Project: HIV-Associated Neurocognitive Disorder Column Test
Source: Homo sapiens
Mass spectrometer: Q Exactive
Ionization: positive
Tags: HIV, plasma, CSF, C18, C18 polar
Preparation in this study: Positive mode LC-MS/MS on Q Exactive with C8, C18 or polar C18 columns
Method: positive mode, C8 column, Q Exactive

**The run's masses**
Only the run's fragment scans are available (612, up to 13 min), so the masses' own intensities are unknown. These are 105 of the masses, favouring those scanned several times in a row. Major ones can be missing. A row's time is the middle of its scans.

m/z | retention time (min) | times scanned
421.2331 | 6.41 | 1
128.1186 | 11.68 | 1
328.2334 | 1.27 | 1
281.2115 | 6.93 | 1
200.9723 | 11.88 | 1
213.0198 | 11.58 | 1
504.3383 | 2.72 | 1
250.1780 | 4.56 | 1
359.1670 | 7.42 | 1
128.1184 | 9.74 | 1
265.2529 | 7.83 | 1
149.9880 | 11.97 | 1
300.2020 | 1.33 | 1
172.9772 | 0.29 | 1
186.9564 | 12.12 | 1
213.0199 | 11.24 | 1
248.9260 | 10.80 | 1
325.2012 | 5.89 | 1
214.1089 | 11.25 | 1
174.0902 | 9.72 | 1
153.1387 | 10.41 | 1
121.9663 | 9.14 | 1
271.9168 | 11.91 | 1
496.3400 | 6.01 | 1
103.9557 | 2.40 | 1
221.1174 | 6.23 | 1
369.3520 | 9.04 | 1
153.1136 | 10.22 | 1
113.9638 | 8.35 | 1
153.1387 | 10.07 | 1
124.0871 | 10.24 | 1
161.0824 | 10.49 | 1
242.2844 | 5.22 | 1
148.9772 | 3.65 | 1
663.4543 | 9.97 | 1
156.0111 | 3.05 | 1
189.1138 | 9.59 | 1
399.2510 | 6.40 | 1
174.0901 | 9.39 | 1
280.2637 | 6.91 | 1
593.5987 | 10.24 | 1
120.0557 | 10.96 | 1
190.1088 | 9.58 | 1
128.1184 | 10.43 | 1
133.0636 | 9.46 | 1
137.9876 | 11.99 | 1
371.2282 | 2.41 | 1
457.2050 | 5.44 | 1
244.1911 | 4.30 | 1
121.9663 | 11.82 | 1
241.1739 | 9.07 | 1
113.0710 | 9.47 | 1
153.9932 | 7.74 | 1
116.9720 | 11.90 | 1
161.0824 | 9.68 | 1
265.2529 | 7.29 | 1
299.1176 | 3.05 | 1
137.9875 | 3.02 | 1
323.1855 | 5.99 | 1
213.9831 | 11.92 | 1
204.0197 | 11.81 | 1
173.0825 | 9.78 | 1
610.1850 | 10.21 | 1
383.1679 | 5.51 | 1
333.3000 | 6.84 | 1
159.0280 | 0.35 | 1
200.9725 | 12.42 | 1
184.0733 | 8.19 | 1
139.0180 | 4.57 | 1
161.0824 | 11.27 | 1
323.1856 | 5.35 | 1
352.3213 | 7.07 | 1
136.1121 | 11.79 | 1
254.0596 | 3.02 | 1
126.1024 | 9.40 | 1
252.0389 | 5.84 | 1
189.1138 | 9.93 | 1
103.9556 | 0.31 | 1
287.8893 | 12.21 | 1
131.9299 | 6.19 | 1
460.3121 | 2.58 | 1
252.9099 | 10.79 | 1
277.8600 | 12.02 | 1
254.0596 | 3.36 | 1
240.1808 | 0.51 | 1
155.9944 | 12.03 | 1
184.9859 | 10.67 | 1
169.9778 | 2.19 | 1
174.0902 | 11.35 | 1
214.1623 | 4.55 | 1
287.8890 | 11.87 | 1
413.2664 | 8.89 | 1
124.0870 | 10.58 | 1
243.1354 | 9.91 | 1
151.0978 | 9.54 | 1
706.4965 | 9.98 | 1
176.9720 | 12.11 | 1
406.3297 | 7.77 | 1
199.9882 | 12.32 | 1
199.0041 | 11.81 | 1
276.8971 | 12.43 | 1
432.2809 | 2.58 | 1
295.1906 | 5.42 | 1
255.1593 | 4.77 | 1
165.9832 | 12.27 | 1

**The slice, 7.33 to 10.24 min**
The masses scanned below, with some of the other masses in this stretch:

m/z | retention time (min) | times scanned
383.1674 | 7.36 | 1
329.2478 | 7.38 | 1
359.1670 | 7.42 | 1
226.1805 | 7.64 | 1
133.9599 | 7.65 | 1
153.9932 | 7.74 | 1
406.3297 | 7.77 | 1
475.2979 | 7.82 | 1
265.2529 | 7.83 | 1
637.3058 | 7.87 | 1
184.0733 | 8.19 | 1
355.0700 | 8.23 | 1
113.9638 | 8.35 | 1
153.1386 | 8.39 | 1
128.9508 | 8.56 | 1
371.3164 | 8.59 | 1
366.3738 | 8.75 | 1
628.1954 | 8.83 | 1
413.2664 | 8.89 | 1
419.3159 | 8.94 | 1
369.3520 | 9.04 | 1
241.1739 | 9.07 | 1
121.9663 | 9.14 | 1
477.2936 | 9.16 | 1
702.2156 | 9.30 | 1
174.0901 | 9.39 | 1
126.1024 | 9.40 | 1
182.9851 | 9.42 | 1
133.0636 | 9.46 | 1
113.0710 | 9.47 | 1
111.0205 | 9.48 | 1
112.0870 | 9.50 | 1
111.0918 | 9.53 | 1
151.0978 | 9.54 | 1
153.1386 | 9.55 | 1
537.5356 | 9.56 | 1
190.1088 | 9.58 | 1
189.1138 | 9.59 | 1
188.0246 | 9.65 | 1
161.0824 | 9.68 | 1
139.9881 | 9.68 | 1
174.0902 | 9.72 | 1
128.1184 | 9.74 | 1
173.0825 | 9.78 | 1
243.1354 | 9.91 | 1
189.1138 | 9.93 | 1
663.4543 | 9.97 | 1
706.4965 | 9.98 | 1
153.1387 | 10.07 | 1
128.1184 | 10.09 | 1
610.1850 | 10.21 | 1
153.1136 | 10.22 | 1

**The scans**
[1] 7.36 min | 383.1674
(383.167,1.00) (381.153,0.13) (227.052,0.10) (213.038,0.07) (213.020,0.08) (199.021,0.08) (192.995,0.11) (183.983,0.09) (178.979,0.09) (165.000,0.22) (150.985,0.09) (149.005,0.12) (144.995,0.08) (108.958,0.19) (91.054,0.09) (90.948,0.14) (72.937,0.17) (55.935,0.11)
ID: Reads as iron adduct ion (FeC14H35N2O4S+). Confidence 0.58.

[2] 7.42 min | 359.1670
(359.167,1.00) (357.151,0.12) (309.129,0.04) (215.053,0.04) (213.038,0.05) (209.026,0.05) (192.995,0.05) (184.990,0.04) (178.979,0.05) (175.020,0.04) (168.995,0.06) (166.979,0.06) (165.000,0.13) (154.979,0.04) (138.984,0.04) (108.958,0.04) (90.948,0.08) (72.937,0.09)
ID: Reads as iron adduct ion (FeC17H34NOCl+). This scan alone may not settle the call. Confidence 0.72.

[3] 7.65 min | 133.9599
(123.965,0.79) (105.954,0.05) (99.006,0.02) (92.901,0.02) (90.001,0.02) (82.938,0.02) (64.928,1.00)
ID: Likely inorganic or metal-containing ion. Confidence 0.80.

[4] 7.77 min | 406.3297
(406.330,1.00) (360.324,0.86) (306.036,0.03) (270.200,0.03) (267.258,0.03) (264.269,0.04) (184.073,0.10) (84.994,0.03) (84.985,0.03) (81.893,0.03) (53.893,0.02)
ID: Tentative composition C23H45NNaO3+. Confidence 0.66.
Peak formulas, by exact mass:
- 264.269 C18H34N+
- 360.324 C22H43NNaO+ (CH2O2 lost)
- 406.330 C23H45NNaO3+ (precursor)

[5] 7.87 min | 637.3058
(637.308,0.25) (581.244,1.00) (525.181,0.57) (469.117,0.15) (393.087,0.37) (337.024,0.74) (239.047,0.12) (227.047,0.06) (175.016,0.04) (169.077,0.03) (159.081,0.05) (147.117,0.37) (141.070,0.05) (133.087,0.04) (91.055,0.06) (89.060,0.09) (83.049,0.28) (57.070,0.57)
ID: Tentative composition C33H51O8P2+. Confidence 0.66.
Structure candidates for C33H50O8P2 [M+H]+, most likely first:
- CC(C)(C)c1ccc(OP2(=O)OCC3(CO2)COP(=O)(Oc2ccc(C(C)(C)C)cc2C(C)(C)C)OC3)c(C(C)(C)C)c1 0.49
- not listed 0.51
Peak formulas, by exact mass:
- 57.070 C4H9+
- 83.049 C5H7O+
- 91.055 C7H7+
- 141.070 C11H9+
- 147.117 C11H15+
- 159.081 C11H11O+
- 175.016 C6H8O4P+
- 227.047 C10H12O4P+
- 239.047 C11H12O4P+
- 337.024 C11H15O8P2+
- 393.087 C15H23O8P2+
- 469.117 C21H27O8P2+
- 525.181 C25H35O8P2+
- 581.244 C29H43O8P2+ (C4H8 lost)
- 637.308 C33H51O8P2+ (precursor)

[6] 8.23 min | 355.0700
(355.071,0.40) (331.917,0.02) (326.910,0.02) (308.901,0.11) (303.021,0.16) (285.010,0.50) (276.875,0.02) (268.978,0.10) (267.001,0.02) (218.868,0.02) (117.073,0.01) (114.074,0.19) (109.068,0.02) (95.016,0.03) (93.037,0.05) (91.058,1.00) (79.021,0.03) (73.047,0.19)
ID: Likely siloxane background ion. Confidence 0.95.

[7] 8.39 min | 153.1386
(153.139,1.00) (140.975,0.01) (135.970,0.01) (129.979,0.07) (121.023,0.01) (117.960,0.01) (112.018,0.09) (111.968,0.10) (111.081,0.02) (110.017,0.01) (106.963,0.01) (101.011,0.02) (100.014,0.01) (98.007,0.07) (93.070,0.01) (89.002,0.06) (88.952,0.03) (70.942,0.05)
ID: No confident formula. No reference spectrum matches.

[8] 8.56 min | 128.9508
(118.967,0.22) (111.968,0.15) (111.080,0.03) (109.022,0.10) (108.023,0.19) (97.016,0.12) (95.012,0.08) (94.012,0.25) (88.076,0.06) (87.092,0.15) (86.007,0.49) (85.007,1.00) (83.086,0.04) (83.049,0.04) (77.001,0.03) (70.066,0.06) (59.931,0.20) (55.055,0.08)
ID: No confident formula. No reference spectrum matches.

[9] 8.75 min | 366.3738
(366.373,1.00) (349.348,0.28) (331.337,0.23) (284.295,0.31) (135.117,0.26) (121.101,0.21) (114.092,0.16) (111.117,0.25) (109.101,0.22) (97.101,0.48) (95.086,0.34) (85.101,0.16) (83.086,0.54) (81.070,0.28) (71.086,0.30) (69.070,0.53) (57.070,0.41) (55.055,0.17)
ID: Ion C24H48NO+, likely [M+H]+ of C24H47NO; structure open. Confidence 0.95.
Peak formulas, by exact mass:
- 55.055 C4H7+
- 57.070 C4H9+
- 69.070 C5H9+
- 71.086 C5H11+
- 81.070 C6H9+
- 83.086 C6H11+
- 85.101 C6H13+
- 95.086 C7H11+
- 97.101 C7H13+
- 109.101 C8H13+
- 111.117 C8H15+
- 114.092 C6H12NO+
- 121.101 C9H13+
- 135.117 C10H15+
- 284.295 C18H38NO+ (C6H10 lost)
- 331.337 C24H43+ (H2O + NH3 lost)
- 349.348 C24H45O+ (NH3 lost)
- 366.373 C24H48NO+ (precursor)

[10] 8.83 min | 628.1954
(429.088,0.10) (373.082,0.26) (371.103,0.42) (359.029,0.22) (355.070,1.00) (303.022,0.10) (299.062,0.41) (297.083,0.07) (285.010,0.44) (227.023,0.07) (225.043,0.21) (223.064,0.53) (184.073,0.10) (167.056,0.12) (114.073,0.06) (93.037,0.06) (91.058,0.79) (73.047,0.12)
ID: Likely siloxane background ion. Confidence 0.95.

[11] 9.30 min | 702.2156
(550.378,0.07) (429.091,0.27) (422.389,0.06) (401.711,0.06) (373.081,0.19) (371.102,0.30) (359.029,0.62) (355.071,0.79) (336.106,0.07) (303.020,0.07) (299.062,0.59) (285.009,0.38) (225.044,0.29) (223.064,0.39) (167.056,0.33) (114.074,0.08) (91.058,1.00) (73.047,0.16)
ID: Likely siloxane background ion. Confidence 0.95.

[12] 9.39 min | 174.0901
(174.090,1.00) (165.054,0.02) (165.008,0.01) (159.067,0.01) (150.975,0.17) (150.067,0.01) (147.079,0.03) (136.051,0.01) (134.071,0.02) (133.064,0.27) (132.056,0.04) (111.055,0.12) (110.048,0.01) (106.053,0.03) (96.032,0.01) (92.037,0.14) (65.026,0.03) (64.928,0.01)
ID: Neutral losses: HCN to 147.079. No confident formula. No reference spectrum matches.

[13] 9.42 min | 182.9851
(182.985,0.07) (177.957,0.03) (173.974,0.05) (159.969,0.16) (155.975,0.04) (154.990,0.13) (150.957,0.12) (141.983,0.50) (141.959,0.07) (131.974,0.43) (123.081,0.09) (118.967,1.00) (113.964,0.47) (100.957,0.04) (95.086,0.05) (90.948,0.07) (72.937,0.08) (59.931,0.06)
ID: Likely inorganic or metal-containing ion. Confidence 0.80.

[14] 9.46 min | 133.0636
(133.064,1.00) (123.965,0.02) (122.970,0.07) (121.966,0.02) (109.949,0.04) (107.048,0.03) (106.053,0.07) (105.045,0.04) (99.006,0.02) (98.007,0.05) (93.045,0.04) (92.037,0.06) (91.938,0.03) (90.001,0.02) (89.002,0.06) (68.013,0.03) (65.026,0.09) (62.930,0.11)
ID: Neutral losses: HCN to 106.053. No confident formula. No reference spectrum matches.

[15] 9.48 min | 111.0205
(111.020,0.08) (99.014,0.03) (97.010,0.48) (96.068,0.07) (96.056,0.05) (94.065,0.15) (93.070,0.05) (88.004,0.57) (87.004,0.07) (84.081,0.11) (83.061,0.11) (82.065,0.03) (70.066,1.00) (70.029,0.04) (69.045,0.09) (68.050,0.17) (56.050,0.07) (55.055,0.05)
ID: No confident formula. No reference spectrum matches.

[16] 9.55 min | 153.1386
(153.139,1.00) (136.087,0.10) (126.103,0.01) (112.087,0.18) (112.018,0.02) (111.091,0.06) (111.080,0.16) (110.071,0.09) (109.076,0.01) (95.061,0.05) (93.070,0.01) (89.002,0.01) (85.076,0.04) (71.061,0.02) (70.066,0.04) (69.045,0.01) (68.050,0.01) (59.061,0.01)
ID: Tentative composition C9H17N2+.

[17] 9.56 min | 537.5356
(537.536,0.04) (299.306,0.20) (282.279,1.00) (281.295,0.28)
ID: [M+H]+ of C34H68N2O2; a weak lead is N-[2-(hexadecanoylamino)ethyl]hexadecanamide, CCCCCCCCCCCCCCCC(=O)NCCNC(=O)CCCCCCCCCCCCCCC or something close to it. Confidence 0.51. Class: Fatty Acyls.
Structure candidates for C34H68N2O2 [M+H]+, most likely first:
- N-[2-(hexadecanoylamino)ethyl]hexadecanamide, CCCCCCCCCCCCCCCC(=O)NCCNC(=O)CCCCCCCCCCCCCCC 0.42
- 2-hexyl-N-[2-(2-hexyldecanoylamino)ethyl]decanamide, CCCCCCCCC(CCCCCC)C(=O)NCCNC(=O)C(CCCCCC)CCCCCCCC 0.04
- not listed 0.54
Peak formulas, by exact mass:
- 281.295 C18H37N2+
- 282.279 C18H36NO+
- 299.306 C18H39N2O+
- 537.536 C34H69N2O2+ (precursor)

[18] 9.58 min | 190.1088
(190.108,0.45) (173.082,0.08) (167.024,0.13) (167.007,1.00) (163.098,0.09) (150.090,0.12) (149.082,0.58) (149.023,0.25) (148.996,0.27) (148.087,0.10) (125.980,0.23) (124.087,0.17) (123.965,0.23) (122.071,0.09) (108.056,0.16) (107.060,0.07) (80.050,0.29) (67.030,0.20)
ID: Composition C9H12N5+; not identified further.

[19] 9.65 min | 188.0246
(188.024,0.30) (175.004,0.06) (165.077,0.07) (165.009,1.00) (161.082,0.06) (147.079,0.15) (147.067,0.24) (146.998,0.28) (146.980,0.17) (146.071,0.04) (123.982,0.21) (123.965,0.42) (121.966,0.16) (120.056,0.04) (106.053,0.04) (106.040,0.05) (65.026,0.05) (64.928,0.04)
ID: Reads as iron adduct ion (FeC5H12N2O2+). Confidence 0.81.

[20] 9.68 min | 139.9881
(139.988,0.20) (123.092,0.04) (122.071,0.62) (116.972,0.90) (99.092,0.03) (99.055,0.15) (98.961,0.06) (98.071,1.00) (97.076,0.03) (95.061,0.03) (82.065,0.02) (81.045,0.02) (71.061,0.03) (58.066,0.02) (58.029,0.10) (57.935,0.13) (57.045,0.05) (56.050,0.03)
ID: No confident formula. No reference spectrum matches.

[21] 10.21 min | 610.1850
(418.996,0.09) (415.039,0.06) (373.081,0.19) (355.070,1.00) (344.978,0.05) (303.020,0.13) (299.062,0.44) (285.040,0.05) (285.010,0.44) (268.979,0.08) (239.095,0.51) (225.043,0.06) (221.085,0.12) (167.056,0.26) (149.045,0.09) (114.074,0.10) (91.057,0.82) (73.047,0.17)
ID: Likely siloxane background ion. Confidence 0.95.

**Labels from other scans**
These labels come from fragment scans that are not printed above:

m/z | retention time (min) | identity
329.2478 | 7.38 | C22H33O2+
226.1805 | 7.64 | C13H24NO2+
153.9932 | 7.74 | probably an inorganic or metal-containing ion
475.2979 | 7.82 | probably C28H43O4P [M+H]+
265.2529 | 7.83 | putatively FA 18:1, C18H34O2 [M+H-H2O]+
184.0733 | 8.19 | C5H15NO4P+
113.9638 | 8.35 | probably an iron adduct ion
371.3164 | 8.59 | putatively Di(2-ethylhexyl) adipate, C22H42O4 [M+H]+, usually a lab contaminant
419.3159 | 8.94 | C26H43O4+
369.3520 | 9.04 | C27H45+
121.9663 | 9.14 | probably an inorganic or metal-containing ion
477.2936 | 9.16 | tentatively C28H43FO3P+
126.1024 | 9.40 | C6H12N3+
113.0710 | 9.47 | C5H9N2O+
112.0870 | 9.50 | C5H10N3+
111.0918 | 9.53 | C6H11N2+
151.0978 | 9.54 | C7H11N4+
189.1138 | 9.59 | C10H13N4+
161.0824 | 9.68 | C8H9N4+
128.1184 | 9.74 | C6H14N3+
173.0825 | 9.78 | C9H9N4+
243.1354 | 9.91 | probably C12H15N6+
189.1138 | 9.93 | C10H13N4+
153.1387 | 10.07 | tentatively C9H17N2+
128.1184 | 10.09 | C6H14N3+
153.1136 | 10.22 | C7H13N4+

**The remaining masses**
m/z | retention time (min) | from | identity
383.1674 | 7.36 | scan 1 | probably an iron adduct ion
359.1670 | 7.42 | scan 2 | probably an iron adduct ion
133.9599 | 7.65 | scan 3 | probably an inorganic or metal-containing ion
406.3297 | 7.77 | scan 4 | tentatively C23H45NNaO3+
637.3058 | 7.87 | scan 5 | tentatively C33H51O8P2+
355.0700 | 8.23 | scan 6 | probably a siloxane background ion
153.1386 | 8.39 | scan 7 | unlabelled
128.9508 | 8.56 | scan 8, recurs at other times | unlabelled (perhaps background, or a peak's tail)
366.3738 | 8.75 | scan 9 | probably C24H47NO [M+H]+
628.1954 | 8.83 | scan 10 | probably a siloxane background ion
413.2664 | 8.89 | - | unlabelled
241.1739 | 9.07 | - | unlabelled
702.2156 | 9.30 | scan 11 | probably a siloxane background ion
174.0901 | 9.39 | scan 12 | unlabelled
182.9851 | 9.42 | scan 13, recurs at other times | probably an inorganic or metal-containing ion (perhaps background, or a peak's tail)
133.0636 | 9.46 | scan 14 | unlabelled
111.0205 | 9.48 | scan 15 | unlabelled
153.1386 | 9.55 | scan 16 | tentatively C9H17N2+
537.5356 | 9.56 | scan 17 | tentatively N-[2-(hexadecanoylamino)ethyl]hexadecanamide or an isomer, C34H68N2O2 [M+H]+, usually a lab contaminant
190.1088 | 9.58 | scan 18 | probably C9H12N5+
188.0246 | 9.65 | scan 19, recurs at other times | probably an iron adduct ion (perhaps background, or a peak's tail)
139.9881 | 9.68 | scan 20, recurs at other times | unlabelled (perhaps background, or a peak's tail)
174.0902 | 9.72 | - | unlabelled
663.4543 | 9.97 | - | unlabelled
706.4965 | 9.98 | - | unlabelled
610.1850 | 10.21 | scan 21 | probably a siloxane background ion